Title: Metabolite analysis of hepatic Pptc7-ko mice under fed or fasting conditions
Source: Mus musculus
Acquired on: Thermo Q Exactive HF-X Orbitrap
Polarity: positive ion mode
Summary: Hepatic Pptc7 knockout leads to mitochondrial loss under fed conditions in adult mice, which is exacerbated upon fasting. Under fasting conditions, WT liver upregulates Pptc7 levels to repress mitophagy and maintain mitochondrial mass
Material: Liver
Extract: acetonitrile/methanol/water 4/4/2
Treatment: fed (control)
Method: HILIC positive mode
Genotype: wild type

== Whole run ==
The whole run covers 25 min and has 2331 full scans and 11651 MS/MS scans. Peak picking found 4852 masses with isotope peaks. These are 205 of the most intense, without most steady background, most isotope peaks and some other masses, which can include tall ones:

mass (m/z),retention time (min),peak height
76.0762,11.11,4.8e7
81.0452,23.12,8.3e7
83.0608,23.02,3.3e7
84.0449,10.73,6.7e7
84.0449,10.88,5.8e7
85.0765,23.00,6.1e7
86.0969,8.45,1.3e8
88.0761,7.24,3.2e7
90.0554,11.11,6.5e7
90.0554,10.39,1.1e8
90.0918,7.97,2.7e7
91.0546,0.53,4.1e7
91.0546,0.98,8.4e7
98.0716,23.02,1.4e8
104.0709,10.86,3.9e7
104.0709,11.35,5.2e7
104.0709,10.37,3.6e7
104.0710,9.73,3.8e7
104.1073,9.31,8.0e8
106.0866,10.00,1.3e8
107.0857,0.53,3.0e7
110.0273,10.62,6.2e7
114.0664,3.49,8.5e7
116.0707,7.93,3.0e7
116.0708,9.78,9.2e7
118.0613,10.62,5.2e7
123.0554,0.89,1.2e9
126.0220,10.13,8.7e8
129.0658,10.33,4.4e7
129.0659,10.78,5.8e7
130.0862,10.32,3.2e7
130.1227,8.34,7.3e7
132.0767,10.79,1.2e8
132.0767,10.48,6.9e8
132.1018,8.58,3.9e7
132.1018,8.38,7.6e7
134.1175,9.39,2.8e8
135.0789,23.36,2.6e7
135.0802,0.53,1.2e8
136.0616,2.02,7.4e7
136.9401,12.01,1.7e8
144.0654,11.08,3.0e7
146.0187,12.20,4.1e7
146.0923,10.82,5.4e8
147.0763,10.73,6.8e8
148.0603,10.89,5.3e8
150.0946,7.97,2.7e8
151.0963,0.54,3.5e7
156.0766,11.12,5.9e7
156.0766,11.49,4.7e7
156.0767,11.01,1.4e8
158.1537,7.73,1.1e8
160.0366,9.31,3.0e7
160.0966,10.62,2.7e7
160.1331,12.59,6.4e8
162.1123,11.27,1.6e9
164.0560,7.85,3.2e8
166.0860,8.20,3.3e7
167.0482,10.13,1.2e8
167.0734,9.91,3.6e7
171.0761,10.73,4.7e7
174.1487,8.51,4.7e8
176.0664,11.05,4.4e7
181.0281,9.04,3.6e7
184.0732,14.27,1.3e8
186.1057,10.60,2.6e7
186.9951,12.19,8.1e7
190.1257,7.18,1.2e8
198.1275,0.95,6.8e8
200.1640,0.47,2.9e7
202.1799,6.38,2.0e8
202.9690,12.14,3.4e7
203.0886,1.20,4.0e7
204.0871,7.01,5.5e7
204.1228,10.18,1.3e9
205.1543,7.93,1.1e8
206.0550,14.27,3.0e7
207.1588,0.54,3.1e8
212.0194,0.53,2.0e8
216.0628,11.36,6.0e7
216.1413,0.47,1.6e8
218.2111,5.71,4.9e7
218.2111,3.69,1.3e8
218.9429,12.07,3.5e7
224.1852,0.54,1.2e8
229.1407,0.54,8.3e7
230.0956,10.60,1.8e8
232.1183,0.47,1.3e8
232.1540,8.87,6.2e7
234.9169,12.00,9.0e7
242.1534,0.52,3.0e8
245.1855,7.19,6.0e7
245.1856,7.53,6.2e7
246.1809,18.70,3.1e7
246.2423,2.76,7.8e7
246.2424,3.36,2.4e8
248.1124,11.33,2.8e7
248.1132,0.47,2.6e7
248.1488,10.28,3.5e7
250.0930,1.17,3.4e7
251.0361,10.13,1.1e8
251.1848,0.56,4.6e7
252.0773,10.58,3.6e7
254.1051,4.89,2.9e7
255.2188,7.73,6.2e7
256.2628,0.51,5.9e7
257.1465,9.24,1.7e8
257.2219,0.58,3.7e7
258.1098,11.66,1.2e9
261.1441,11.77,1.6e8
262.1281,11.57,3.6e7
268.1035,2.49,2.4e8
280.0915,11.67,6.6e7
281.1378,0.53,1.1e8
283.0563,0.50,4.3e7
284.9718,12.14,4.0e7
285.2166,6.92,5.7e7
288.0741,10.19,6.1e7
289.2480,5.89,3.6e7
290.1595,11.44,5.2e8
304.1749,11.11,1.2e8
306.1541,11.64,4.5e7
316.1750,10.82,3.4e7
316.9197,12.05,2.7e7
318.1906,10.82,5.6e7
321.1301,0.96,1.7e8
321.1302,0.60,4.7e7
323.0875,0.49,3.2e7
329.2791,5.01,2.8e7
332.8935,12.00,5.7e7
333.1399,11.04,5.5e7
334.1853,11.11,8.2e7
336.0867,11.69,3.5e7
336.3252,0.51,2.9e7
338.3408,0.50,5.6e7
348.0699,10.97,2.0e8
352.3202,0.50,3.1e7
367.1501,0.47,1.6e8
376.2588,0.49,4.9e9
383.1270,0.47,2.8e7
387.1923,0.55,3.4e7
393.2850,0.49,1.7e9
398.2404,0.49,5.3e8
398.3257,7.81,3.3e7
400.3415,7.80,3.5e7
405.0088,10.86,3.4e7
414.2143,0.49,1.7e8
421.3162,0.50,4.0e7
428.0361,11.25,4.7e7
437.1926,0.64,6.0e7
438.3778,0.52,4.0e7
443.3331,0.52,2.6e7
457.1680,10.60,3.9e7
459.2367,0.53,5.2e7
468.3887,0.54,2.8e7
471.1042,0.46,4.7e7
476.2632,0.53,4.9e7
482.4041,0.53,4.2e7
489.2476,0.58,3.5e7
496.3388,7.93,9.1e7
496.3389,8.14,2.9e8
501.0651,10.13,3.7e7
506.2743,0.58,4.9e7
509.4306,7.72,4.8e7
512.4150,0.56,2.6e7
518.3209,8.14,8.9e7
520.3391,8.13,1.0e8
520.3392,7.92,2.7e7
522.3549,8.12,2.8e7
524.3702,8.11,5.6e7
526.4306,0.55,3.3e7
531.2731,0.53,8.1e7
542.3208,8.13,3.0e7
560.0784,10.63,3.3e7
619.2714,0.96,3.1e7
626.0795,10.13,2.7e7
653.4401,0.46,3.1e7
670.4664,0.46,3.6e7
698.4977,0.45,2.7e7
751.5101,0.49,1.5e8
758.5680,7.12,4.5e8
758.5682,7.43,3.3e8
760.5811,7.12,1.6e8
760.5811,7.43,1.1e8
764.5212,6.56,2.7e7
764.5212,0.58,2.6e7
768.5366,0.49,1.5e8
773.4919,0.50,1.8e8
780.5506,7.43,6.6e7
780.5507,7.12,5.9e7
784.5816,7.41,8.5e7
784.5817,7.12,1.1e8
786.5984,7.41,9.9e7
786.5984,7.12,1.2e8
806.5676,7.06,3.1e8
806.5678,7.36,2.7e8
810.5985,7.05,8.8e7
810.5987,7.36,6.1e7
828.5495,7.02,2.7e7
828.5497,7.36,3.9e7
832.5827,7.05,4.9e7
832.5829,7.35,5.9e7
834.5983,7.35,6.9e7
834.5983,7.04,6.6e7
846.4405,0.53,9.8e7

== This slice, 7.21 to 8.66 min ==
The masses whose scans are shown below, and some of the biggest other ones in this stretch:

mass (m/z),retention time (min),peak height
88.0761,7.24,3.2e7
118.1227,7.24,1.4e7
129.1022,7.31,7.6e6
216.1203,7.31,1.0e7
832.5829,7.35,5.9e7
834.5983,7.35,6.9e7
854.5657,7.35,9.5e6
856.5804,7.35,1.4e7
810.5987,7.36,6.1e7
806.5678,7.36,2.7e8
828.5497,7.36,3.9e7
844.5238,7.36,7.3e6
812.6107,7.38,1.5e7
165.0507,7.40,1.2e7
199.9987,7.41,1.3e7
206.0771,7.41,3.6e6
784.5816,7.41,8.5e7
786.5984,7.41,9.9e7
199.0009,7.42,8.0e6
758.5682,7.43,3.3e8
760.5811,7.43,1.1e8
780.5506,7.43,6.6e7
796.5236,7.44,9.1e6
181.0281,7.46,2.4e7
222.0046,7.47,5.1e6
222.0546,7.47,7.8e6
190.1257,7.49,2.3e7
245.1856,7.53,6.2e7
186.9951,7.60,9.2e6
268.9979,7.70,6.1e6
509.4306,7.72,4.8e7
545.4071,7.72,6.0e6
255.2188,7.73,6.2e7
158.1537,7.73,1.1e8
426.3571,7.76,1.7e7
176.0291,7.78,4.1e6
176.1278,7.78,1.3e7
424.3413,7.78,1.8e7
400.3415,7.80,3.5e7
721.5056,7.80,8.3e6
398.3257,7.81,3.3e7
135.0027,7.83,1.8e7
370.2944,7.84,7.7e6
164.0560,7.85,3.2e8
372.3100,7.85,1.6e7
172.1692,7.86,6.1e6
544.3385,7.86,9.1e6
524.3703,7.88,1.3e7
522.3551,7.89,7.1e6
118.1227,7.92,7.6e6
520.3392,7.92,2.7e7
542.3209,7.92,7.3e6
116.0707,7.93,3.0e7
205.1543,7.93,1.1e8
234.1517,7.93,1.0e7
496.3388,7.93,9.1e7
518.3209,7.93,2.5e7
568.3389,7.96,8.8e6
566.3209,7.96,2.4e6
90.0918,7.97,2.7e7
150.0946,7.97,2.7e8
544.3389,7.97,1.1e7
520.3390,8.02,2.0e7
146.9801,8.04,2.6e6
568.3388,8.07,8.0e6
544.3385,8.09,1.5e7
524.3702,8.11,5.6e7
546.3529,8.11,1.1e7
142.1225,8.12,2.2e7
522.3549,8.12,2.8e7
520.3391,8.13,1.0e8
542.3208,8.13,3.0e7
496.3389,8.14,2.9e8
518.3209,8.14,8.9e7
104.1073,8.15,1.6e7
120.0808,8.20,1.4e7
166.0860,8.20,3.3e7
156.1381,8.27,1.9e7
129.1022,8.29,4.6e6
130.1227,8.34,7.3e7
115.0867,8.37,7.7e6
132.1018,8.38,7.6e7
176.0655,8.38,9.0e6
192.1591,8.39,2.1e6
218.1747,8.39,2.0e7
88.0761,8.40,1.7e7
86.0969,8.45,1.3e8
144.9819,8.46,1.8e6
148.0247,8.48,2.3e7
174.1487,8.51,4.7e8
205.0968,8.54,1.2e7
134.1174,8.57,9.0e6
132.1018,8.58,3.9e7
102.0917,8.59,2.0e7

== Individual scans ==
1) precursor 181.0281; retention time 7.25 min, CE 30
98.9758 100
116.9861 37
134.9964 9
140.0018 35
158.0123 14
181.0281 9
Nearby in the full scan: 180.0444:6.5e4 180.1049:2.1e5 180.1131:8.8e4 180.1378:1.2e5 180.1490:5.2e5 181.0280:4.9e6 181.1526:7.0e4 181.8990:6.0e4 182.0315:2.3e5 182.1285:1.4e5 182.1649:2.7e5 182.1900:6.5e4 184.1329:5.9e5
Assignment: Probably not a sample metabolite as such: calcium adduct ion, CaC6H9N2O2+. Estimated probability 0.89.

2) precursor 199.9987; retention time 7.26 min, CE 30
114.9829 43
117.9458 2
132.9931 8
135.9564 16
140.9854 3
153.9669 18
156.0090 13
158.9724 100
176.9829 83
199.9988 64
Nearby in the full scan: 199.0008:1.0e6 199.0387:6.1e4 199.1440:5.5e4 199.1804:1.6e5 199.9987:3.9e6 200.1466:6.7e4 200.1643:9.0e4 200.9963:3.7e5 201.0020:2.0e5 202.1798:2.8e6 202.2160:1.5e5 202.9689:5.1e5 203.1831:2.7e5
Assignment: Likely inorganic or metal-containing ion. Estimated probability 0.80.

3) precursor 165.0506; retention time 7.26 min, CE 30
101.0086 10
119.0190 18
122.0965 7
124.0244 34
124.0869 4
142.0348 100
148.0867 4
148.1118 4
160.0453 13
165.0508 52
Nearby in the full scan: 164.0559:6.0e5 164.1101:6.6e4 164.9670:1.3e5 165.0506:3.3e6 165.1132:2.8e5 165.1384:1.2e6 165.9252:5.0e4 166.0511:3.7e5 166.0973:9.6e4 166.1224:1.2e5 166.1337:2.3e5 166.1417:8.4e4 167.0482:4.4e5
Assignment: Probably not a sample metabolite as such: magnesium adduct ion, MgC6H9N2O2+. Estimated probability 0.94.

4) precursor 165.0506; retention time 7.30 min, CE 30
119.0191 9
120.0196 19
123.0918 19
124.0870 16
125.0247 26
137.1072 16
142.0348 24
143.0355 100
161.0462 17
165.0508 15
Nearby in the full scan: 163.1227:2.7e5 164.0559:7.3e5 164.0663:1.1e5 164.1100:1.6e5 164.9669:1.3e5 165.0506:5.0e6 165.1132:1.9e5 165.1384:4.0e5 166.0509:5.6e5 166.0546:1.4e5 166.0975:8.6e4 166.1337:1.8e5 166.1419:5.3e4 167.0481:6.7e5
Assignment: Probably not a sample metabolite as such: magnesium adduct ion, MgC6H9N2O2+. This scan alone may not settle the call. Estimated probability 0.92.

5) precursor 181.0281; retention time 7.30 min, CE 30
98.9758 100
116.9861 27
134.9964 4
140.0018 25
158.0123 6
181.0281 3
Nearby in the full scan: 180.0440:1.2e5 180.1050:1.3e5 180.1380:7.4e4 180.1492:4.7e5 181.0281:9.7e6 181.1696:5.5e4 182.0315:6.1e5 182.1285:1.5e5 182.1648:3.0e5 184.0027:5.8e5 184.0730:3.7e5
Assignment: Probably not a sample metabolite as such: calcium adduct ion, CaC6H9N2O2+. Estimated probability 0.89.

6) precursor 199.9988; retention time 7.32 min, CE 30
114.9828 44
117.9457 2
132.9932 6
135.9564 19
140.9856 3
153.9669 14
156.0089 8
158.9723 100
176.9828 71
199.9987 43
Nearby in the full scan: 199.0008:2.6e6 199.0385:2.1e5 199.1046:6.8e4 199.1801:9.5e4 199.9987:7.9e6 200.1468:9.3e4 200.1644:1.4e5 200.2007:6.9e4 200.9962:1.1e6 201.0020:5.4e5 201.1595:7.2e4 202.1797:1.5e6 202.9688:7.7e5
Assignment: Likely inorganic or metal-containing ion. Estimated probability 0.80.

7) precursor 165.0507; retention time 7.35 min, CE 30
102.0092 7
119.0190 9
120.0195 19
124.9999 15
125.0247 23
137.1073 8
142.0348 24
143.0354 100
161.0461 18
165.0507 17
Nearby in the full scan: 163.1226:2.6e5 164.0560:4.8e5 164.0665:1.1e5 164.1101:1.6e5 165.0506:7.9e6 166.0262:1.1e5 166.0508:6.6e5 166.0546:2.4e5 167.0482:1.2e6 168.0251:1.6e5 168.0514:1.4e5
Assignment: Probably not a sample metabolite as such: magnesium adduct ion, MgC6H9N2O2+. This scan alone may not settle the call. Estimated probability 0.92.

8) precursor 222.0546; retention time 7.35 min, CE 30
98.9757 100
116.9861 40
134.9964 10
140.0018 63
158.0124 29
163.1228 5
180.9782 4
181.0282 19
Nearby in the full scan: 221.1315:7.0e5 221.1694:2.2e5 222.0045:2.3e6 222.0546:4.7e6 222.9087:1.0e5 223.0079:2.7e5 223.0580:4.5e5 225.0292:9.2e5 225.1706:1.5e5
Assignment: Probably not a sample metabolite as such: calcium adduct ion, CaC8H12N3O2+. Estimated probability 0.70.

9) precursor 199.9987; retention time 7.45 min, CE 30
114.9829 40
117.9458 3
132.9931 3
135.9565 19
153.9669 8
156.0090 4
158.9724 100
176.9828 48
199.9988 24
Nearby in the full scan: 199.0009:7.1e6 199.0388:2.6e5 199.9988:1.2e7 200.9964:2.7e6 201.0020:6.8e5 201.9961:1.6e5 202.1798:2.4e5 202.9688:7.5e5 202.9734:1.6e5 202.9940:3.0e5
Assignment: Likely inorganic or metal-containing ion. Estimated probability 0.80.

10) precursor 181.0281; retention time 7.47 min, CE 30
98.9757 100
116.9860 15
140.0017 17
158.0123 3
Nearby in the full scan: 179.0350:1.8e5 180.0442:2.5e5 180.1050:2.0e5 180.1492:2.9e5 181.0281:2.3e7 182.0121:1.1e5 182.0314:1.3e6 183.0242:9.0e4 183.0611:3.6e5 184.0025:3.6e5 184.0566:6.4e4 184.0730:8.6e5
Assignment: Probably not a sample metabolite as such: calcium adduct ion, CaC6H9N2O2+. Estimated probability 0.89.

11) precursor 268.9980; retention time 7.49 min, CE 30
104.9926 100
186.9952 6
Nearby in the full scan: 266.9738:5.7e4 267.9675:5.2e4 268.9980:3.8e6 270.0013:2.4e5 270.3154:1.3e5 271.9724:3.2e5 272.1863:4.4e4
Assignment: Probably not a sample metabolite as such: salt cluster ion, C6H9O6Na4+. This scan alone may not settle the call. Estimated probability 0.95.

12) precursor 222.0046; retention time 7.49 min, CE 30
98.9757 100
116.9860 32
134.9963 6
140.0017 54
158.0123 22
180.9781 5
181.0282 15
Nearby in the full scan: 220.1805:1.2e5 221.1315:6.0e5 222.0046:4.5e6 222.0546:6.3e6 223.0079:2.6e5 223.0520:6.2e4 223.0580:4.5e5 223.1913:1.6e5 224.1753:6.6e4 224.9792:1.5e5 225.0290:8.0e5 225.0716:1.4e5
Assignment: Probably not a sample metabolite as such: calcium adduct ion, CaC6H9NO4Na+. Estimated probability 0.94. The spectrum may be mixed.

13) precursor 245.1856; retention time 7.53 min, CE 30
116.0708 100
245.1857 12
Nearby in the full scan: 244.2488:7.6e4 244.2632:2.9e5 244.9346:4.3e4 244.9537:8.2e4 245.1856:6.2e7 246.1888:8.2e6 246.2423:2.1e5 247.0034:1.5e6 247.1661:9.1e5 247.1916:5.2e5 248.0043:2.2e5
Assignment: Tentative composition C12H25N2O3+. Estimated probability 0.80.

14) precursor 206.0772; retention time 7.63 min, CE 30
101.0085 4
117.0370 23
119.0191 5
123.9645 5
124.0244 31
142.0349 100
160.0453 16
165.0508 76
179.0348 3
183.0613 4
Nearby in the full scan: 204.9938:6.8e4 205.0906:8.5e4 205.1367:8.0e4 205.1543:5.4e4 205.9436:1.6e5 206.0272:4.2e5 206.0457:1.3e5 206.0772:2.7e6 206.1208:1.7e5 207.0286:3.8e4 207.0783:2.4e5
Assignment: Probably not a sample metabolite as such: magnesium adduct ion, MgC8H12N3O2+. Estimated probability 0.76.

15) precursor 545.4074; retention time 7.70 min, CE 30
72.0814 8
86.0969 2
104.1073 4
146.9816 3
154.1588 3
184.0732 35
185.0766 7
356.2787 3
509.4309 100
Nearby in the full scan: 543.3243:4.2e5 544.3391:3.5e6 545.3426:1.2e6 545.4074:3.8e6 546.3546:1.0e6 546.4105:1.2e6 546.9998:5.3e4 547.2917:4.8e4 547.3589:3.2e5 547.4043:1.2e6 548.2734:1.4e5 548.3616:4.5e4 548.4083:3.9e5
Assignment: Formula candidates: C30H58ClN2O4+, score 0.09.

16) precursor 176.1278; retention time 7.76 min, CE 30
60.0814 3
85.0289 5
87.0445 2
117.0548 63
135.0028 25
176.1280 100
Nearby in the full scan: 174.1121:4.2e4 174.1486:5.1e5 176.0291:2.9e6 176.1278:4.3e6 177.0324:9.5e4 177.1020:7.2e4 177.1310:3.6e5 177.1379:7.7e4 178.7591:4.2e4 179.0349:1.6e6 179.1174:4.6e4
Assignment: Neutral losses: C3H9N to 117.0548. Likely formula C8H18NO3 ([M]+, ion C8H18NO3+). Estimated probability 0.82.
Structure candidates for C8H18NO3 [M]+, most likely first:
[(2R)-2-hydroxy-4-methoxy-4-oxobutyl]-trimethylazanium, COC(=O)CC(O)C[N+](C)(C)C: 0.49
none of these: 0.51

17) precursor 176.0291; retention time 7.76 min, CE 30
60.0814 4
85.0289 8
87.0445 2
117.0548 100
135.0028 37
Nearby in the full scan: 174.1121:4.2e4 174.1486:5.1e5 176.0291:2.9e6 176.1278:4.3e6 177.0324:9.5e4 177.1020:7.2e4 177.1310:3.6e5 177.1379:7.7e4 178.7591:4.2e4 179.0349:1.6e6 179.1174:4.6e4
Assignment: Unknown. The spectrum may be mixed.

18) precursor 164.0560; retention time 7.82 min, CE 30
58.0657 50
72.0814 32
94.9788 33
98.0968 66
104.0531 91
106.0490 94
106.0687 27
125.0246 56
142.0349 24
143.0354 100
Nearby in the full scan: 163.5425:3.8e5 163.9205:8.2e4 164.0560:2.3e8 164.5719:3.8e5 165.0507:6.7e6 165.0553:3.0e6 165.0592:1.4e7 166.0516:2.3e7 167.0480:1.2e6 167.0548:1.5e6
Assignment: By mass alone: 58.0657 C3H8N+.

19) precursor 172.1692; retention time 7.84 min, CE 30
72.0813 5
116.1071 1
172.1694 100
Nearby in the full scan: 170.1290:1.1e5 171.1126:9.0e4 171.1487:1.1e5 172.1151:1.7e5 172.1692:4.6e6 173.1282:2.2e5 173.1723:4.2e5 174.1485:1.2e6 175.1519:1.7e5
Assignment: Neutral losses: C4H8 to 116.1071. Tentatively 1,2,2,6,6-Pentamethylpiperidin-4-ol, CN1C(C)(C)CC(O)CC1(C)C (C10H21NO, [M+H]+). Estimated probability 0.53.
Structure candidates for C10H21NO [M+H]+, most likely first:
1,2,2,6,6-Pentamethylpiperidin-4-ol, CN1C(C)(C)CC(O)CC1(C)C: 0.53
none of these: 0.47

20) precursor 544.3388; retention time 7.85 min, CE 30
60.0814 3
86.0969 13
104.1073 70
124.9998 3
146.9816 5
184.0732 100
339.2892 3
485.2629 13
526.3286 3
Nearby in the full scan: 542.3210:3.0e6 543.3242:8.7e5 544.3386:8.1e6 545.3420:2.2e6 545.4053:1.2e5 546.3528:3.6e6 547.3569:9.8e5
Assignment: Fragment formulas: 184.0732 C5H15NO4P+, 104.1073 C5H14NO+, 86.0969 C5H12N+. Tentatively the lipid LPC 20:4 (C28H50NO7P, [M+H]+). Estimated probability 0.61.

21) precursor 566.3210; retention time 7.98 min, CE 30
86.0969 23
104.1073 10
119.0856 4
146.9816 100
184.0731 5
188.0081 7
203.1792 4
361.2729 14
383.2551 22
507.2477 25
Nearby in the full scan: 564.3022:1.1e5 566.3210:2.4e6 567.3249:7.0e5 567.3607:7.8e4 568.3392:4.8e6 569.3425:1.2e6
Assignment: Peaks explained: 507.2477 C25H41NaO7P+, 188.0081 C4H8NNaO4P+, 146.9816 C2H5NaO4P+, 119.0856 C9H11+, 104.1073 C5H14NO+, 86.0969 C5H12N+. Likely formula C28H50NO7P ([M+Na]+, ion C28H50NNaO7P+). Estimated probability 0.97. Likely class: Glycerophospholipids.

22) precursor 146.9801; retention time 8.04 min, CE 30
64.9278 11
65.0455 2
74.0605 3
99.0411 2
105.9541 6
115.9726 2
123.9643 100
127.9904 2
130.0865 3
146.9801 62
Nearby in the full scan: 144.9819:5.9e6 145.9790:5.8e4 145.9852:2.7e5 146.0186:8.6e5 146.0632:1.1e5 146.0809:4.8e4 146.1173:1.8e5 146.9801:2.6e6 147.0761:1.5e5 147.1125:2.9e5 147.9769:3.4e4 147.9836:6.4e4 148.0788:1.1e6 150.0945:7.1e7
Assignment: Probably not a sample metabolite as such: magnesium adduct ion, MgC2H4N2O2Cl+. Estimated probability 0.69.

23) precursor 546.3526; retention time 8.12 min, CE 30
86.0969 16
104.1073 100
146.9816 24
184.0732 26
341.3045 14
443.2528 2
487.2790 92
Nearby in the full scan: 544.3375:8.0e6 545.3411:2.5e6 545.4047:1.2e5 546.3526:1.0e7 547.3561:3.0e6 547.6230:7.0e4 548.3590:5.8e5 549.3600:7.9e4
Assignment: Likely formula C26H54NO7P ([M+Na]+, ion C26H54NNaO7P+). Estimated probability 0.97. Likely class: Glycerophospholipids.

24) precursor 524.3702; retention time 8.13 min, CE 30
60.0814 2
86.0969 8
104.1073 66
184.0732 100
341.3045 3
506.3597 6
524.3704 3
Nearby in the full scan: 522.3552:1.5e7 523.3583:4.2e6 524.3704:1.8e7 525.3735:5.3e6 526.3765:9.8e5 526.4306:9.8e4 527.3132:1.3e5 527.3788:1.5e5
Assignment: Elutes with scan 23, and the two masses fit one molecule, C26H54NO7P, as [M+Na]+ there and [M+H]+ here. lysophosphatidylcholine; LPC 18:0; C26H54NO7P; [M+H]+.

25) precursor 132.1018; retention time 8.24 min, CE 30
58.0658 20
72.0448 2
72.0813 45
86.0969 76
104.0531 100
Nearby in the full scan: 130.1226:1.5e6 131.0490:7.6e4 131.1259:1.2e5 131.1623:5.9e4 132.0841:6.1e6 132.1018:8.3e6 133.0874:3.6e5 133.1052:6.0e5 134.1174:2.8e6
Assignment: Neutral losses: CH2O2 to 86.0969, C2H4O2 to 72.0813. Likely formula C6H13NO2 ([M+H]+, ion C6H14NO2+). Estimated probability 0.88. Likely class: Carboxylic acids and derivatives.

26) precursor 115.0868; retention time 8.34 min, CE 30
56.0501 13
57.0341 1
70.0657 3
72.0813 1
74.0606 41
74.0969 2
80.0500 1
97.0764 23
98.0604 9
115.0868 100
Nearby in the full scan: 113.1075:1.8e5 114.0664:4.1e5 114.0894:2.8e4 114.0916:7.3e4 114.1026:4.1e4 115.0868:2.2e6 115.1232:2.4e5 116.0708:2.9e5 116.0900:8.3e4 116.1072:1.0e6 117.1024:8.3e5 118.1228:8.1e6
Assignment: Ion formula C5H11N2O+; adduct and structure open. Estimated probability 1.00.

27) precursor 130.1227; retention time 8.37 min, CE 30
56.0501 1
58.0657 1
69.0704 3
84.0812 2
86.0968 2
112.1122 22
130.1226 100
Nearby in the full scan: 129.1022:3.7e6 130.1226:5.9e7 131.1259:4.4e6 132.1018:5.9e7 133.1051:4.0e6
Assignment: Ion formula C7H16NO+; adduct and structure open. Estimated probability 1.00. Likely class: Piperidines.

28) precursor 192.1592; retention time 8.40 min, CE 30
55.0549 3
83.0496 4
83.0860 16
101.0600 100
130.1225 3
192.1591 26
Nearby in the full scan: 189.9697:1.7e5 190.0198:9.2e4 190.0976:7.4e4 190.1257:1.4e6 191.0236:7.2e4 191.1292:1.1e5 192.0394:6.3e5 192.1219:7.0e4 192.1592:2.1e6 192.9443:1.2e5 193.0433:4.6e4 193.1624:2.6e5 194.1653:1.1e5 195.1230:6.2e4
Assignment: Ion formula C9H22NO3+; adduct and structure open. Estimated probability 0.99.

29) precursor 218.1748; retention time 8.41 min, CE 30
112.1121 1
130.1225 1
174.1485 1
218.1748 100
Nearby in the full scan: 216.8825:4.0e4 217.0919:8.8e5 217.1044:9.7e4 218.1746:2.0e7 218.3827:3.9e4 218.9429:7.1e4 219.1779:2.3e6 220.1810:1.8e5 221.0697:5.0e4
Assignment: Ion formula C11H24NO3+; adduct and structure open. Estimated probability 0.99.

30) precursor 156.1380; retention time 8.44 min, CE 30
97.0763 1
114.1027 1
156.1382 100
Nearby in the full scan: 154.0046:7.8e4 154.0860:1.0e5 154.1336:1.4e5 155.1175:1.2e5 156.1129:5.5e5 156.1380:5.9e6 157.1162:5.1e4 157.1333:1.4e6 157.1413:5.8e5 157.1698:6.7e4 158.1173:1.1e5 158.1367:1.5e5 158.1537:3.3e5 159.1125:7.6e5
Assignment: Ion formula C9H18NO+; adduct and structure open. This ion alone may not settle the call.

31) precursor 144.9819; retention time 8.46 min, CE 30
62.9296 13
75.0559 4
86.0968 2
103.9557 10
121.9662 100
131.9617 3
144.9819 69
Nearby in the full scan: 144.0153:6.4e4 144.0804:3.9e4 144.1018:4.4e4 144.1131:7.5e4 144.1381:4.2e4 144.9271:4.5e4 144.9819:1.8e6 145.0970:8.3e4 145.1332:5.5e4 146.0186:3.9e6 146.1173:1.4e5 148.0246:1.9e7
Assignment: Likely inorganic or metal-containing ion. Estimated probability 0.80.

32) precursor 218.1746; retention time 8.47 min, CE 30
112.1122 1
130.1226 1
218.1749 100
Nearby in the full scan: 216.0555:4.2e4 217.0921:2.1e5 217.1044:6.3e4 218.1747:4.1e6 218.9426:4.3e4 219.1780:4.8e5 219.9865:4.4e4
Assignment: Ion formula C11H24NO3+; adduct and structure open. Estimated probability 0.98.

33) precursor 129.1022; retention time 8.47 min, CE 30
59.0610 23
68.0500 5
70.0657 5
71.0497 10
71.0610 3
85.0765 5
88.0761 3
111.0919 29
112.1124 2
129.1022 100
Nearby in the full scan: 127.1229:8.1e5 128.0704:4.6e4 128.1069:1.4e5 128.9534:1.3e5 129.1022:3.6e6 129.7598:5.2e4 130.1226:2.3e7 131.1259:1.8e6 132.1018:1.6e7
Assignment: Neutral losses: H2O to 111.0919. Likely formula C6H12N2O ([M+H]+, ion C6H13N2O+). Estimated probability 0.77.

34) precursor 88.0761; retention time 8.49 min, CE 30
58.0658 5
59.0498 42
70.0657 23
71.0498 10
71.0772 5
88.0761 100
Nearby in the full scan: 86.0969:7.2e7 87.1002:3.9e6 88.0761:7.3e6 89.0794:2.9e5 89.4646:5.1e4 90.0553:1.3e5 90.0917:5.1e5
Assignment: Neutral losses: NH3 to 71.0498, H2O to 70.0657, CH2O to 58.0658. Assigned product ions: 71.0498 C4H7O+, 70.0657 C4H8N+, 59.0498 C3H7O+, 58.0658 C3H8N+. Tentative composition C4H10NO+. Estimated probability 0.88.
Structure candidates for C4H9NO [M+H]+, most likely first:
3-ethyloxiran-2-amine, CCC1OC1N: 0.14
3,3-dimethyloxiran-2-amine, CC1(C)OC1N: 0.12
Isobutyramide, CC(C)C(N)=O: 0.09
none of these: 0.65

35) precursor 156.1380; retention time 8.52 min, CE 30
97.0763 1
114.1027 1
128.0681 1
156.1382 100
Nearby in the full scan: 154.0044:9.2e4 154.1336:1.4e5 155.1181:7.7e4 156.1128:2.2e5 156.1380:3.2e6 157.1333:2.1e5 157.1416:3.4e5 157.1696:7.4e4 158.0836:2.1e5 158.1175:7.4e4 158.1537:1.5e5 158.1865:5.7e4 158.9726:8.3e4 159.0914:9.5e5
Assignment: Ion formula C9H18NO+; adduct and structure open. This ion alone may not settle the call.

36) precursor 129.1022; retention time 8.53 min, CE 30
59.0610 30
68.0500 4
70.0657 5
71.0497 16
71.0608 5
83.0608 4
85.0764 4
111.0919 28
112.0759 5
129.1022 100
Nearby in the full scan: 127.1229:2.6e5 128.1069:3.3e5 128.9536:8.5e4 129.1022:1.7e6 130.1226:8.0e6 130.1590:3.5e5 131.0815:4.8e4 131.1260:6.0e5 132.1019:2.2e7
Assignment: Neutral losses: NH3 to 112.0759, H2O to 111.0919, C2H6O to 83.0608. Likely formula C6H12N2O ([M+H]+, ion C6H13N2O+). Estimated probability 0.77.

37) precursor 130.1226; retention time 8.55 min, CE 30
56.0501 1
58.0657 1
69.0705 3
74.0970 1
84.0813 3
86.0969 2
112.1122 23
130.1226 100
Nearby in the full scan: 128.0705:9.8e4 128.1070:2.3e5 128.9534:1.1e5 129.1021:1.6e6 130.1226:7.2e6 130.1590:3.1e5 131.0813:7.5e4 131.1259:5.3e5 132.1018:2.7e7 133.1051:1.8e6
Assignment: Neutral losses: H2O to 112.1122, C2H6O to 84.0813. Likely OCCN1CCCCC1 (C7H15NO, [M+H]+). Estimated probability 0.82. Likely class: Piperidines.
Structure candidates for C7H15NO [M+H]+, most likely first:
OCCN1CCCCC1: 0.82
none of these: 0.18

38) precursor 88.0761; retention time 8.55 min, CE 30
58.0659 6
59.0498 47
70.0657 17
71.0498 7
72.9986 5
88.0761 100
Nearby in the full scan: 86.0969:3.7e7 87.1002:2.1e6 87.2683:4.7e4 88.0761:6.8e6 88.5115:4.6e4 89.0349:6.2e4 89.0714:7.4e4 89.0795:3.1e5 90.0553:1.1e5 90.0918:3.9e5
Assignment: Neutral losses: NH3 to 71.0498, H2O to 70.0657, CH2O to 58.0659. Likely formula C4H9NO ([M+H]+, ion C4H10NO+). Estimated probability 0.84.
Structure candidates for C4H9NO [M+H]+, most likely first:
Morpholine, C1COCCN1: 0.25
Isobutyramide, CC(C)C(N)=O: 0.13
3,3-dimethylaziridin-2-ol, CC1(C)NC1O: 0.07
3-aminobut-3-en-2-ol, C=C(N)C(C)O: 0.07
2,3,3-trimethyloxaziridine, CN1OC1(C)C: 0.05
none of these: 0.43

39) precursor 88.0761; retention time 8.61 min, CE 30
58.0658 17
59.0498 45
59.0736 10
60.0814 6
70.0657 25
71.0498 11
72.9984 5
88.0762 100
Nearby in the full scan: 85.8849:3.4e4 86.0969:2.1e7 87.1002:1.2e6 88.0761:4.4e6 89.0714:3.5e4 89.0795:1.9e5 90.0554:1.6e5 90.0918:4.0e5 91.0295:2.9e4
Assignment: Neutral losses: NH3 to 71.0498, H2O to 70.0657, CO to 60.0814, CH2O to 58.0658. Likely formula C4H9NO ([M+H]+, ion C4H10NO+). Estimated probability 0.86.
Structure candidates for C4H9NO [M+H]+, most likely first:
Morpholine, C1COCCN1: 0.25
Isobutyramide, CC(C)C(N)=O: 0.13
3,3-dimethylaziridin-2-ol, CC1(C)NC1O: 0.07
3-aminobut-3-en-2-ol, C=C(N)C(C)O: 0.07
2,3,3-trimethyloxaziridine, CN1OC1(C)C: 0.05
none of these: 0.43

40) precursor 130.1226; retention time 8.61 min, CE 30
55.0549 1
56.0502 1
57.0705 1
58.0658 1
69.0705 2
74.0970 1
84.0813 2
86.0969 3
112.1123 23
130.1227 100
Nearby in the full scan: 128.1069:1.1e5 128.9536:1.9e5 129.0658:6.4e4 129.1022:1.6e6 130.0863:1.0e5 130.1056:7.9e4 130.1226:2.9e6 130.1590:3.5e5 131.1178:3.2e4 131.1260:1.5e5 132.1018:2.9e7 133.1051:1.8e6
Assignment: Neutral losses: H2O to 112.1123, C2H6O to 84.0813. Likely OCCN1CCCCC1 (C7H15NO, [M+H]+). Estimated probability 0.82. Likely class: Piperidines.
Structure candidates for C7H15NO [M+H]+, most likely first:
OCCN1CCCCC1: 0.82
none of these: 0.18

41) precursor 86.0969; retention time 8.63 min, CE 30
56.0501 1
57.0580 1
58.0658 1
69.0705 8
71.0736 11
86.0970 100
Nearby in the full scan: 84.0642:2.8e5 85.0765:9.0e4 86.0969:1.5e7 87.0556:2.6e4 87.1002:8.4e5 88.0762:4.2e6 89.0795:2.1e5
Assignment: Neutral losses: NH3 to 69.0705. Tentative composition C5H12N+. Estimated probability 0.84.
Structure candidates, most likely first:
n,n,n-trimethylethenaminium, C=C[N+](C)(C)C as [M]+: 0.17
diethyl(methanidylidene)azanium, [CH-]=[N+](CC)CC as [M+H]+: 0.07
N-ethenyl-N-methylethanamine, C=CN(C)CC as [M+H]+: 0.03
none of these: 0.73

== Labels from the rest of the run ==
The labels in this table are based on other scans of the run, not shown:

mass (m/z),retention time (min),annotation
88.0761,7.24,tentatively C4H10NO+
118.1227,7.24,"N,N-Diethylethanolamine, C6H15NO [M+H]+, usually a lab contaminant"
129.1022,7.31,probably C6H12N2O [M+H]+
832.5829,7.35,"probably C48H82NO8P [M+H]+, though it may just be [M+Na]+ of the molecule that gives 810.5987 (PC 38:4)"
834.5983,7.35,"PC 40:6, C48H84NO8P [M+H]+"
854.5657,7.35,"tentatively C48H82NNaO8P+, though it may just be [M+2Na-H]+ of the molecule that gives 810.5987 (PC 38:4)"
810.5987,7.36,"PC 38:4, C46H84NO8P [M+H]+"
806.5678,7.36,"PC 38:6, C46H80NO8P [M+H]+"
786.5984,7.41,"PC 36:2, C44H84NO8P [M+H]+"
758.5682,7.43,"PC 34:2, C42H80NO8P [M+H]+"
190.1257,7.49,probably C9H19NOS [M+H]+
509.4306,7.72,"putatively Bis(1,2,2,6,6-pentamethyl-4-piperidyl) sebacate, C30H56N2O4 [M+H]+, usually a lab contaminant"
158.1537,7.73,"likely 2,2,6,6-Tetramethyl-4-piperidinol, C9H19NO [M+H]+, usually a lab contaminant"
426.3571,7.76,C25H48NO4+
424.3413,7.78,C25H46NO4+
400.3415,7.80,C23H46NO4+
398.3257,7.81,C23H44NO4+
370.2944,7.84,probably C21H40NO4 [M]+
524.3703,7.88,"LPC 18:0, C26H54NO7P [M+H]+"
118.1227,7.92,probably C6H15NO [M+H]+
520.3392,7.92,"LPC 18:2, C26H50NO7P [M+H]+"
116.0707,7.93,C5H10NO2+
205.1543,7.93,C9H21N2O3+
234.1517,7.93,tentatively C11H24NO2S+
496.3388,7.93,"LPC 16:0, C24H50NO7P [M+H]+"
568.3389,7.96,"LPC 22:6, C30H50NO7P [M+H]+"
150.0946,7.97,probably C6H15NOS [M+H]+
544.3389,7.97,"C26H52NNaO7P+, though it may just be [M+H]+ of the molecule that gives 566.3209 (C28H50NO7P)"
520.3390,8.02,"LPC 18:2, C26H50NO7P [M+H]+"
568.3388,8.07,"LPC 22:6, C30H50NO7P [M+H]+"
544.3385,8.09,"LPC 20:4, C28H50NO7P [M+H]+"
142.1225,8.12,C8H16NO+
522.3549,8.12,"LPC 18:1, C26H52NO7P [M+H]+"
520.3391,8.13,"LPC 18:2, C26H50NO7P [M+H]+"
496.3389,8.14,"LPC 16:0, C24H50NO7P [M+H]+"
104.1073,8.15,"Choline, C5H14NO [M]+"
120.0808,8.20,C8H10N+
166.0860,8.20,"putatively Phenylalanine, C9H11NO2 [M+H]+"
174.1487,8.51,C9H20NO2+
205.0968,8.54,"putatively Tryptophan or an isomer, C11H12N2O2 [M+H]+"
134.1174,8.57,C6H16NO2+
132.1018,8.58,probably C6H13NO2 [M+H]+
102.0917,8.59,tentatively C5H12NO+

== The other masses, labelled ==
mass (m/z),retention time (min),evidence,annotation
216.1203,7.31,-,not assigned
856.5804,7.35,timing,probably [M+Na]+ of the molecule that gives 834.5983 (PC 40:6)
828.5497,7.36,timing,probably [M+Na]+ of the molecule that gives 806.5678 (PC 38:6)
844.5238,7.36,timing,probably [M+K]+ of the molecule that gives 806.5678 (PC 38:6)
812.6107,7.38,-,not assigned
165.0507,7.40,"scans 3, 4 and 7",probably a magnesium adduct ion
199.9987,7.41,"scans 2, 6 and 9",probably an inorganic or metal-containing ion
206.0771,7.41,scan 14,probably a magnesium adduct ion
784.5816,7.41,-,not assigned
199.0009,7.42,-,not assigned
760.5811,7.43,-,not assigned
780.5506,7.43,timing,probably [M+Na]+ of the molecule that gives 758.5682 (PC 34:2)
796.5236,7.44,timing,probably [M+K]+ of the molecule that gives 758.5682 (PC 34:2)
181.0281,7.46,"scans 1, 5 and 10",probably a calcium adduct ion
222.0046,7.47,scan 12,probably a calcium adduct ion
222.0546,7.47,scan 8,probably a calcium adduct ion
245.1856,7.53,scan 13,tentatively C12H25N2O3+
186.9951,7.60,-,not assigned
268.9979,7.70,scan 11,probably a salt cluster ion
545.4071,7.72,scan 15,not assigned
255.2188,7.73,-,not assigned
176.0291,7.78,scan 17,not assigned
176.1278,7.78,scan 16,probably C8H18NO3 [M]+
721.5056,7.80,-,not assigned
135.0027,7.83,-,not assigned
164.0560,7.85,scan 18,not assigned
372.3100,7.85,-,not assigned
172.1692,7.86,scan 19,"tentatively 1,2,2,6,6-Pentamethylpiperidin-4-ol, C10H21NO [M+H]+, usually a lab contaminant"
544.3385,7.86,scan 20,"tentatively LPC 20:4, C28H50NO7P [M+H]+"
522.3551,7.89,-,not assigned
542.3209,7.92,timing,probably [M+Na]+ of the molecule that gives 520.3392 (LPC 18:2)
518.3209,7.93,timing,probably [M+Na]+ of the molecule that gives 496.3388 (LPC 16:0)
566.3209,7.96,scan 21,probably C28H50NO7P [M+Na]+
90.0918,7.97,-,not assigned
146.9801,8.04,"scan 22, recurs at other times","probably a magnesium adduct ion (perhaps background, or a peak's tail)"
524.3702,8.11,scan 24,"LPC 18:0, C26H54NO7P [M+H]+"
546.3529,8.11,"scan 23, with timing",probably [M+Na]+ of the molecule that gives 524.3702 (LPC 18:0)
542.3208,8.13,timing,probably [M+Na]+ of the molecule that gives 520.3391 (LPC 18:2)
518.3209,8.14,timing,probably [M+Na]+ of the molecule that gives 496.3389 (LPC 16:0)
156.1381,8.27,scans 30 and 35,probably C9H18NO+
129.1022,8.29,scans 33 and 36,probably C6H12N2O [M+H]+
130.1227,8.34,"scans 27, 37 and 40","likely OCCN1CCCCC1, C7H15NO [M+H]+, usually a lab contaminant"
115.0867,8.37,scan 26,C5H11N2O+
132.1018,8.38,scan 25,probably C6H13NO2 [M+H]+
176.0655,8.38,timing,probably [M+2Na-H]+ of the molecule that gives 132.1018 (C6H13NO2)
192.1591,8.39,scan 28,C9H22NO3+
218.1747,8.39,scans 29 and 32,C11H24NO3+
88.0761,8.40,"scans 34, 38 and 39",probably C4H9NO [M+H]+
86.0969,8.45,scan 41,tentatively C5H12N+
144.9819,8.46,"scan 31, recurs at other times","probably an inorganic or metal-containing ion (perhaps background, or a peak's tail)"
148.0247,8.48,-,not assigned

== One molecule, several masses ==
- At 7.35 min, 2 masses probably come from one molecule, PC 40:6 (C48H84NO8P): 834.5983 [M+H]+ and 856.5804 [M+Na]+.
- At 7.36 min, 3 masses probably come from one molecule, PC 38:6 (C46H80NO8P): 806.5678 [M+H]+, 828.5497 [M+Na]+ and 844.5238 [M+K]+.
- At 7.43 min, 3 masses probably come from one molecule, PC 34:2 (C42H80NO8P): 758.5682 [M+H]+, 780.5506 [M+Na]+ and 796.5236 [M+K]+.
- At 7.92 min, 2 masses probably come from one molecule, LPC 18:2 (C26H50NO7P): 520.3392 [M+H]+ and 542.3209 [M+Na]+.
- At 7.93 min, 2 masses probably come from one molecule, LPC 16:0 (C24H50NO7P): 496.3388 [M+H]+ and 518.3209 [M+Na]+.
- At 8.11 min, 2 masses probably come from one molecule, LPC 18:0 (C26H54NO7P): 524.3702 [M+H]+ and 546.3529 [M+Na]+.
- At 8.13 min, 2 masses probably come from one molecule, LPC 18:2 (C26H50NO7P): 520.3391 [M+H]+ and 542.3208 [M+Na]+.
- At 8.14 min, 2 masses probably come from one molecule, LPC 16:0 (C24H50NO7P): 496.3389 [M+H]+ and 518.3209 [M+Na]+.
- At 8.38 min, 2 masses probably come from one molecule, C6H13NO2: 132.1018 [M+H]+ and 176.0655 [M+2Na-H]+.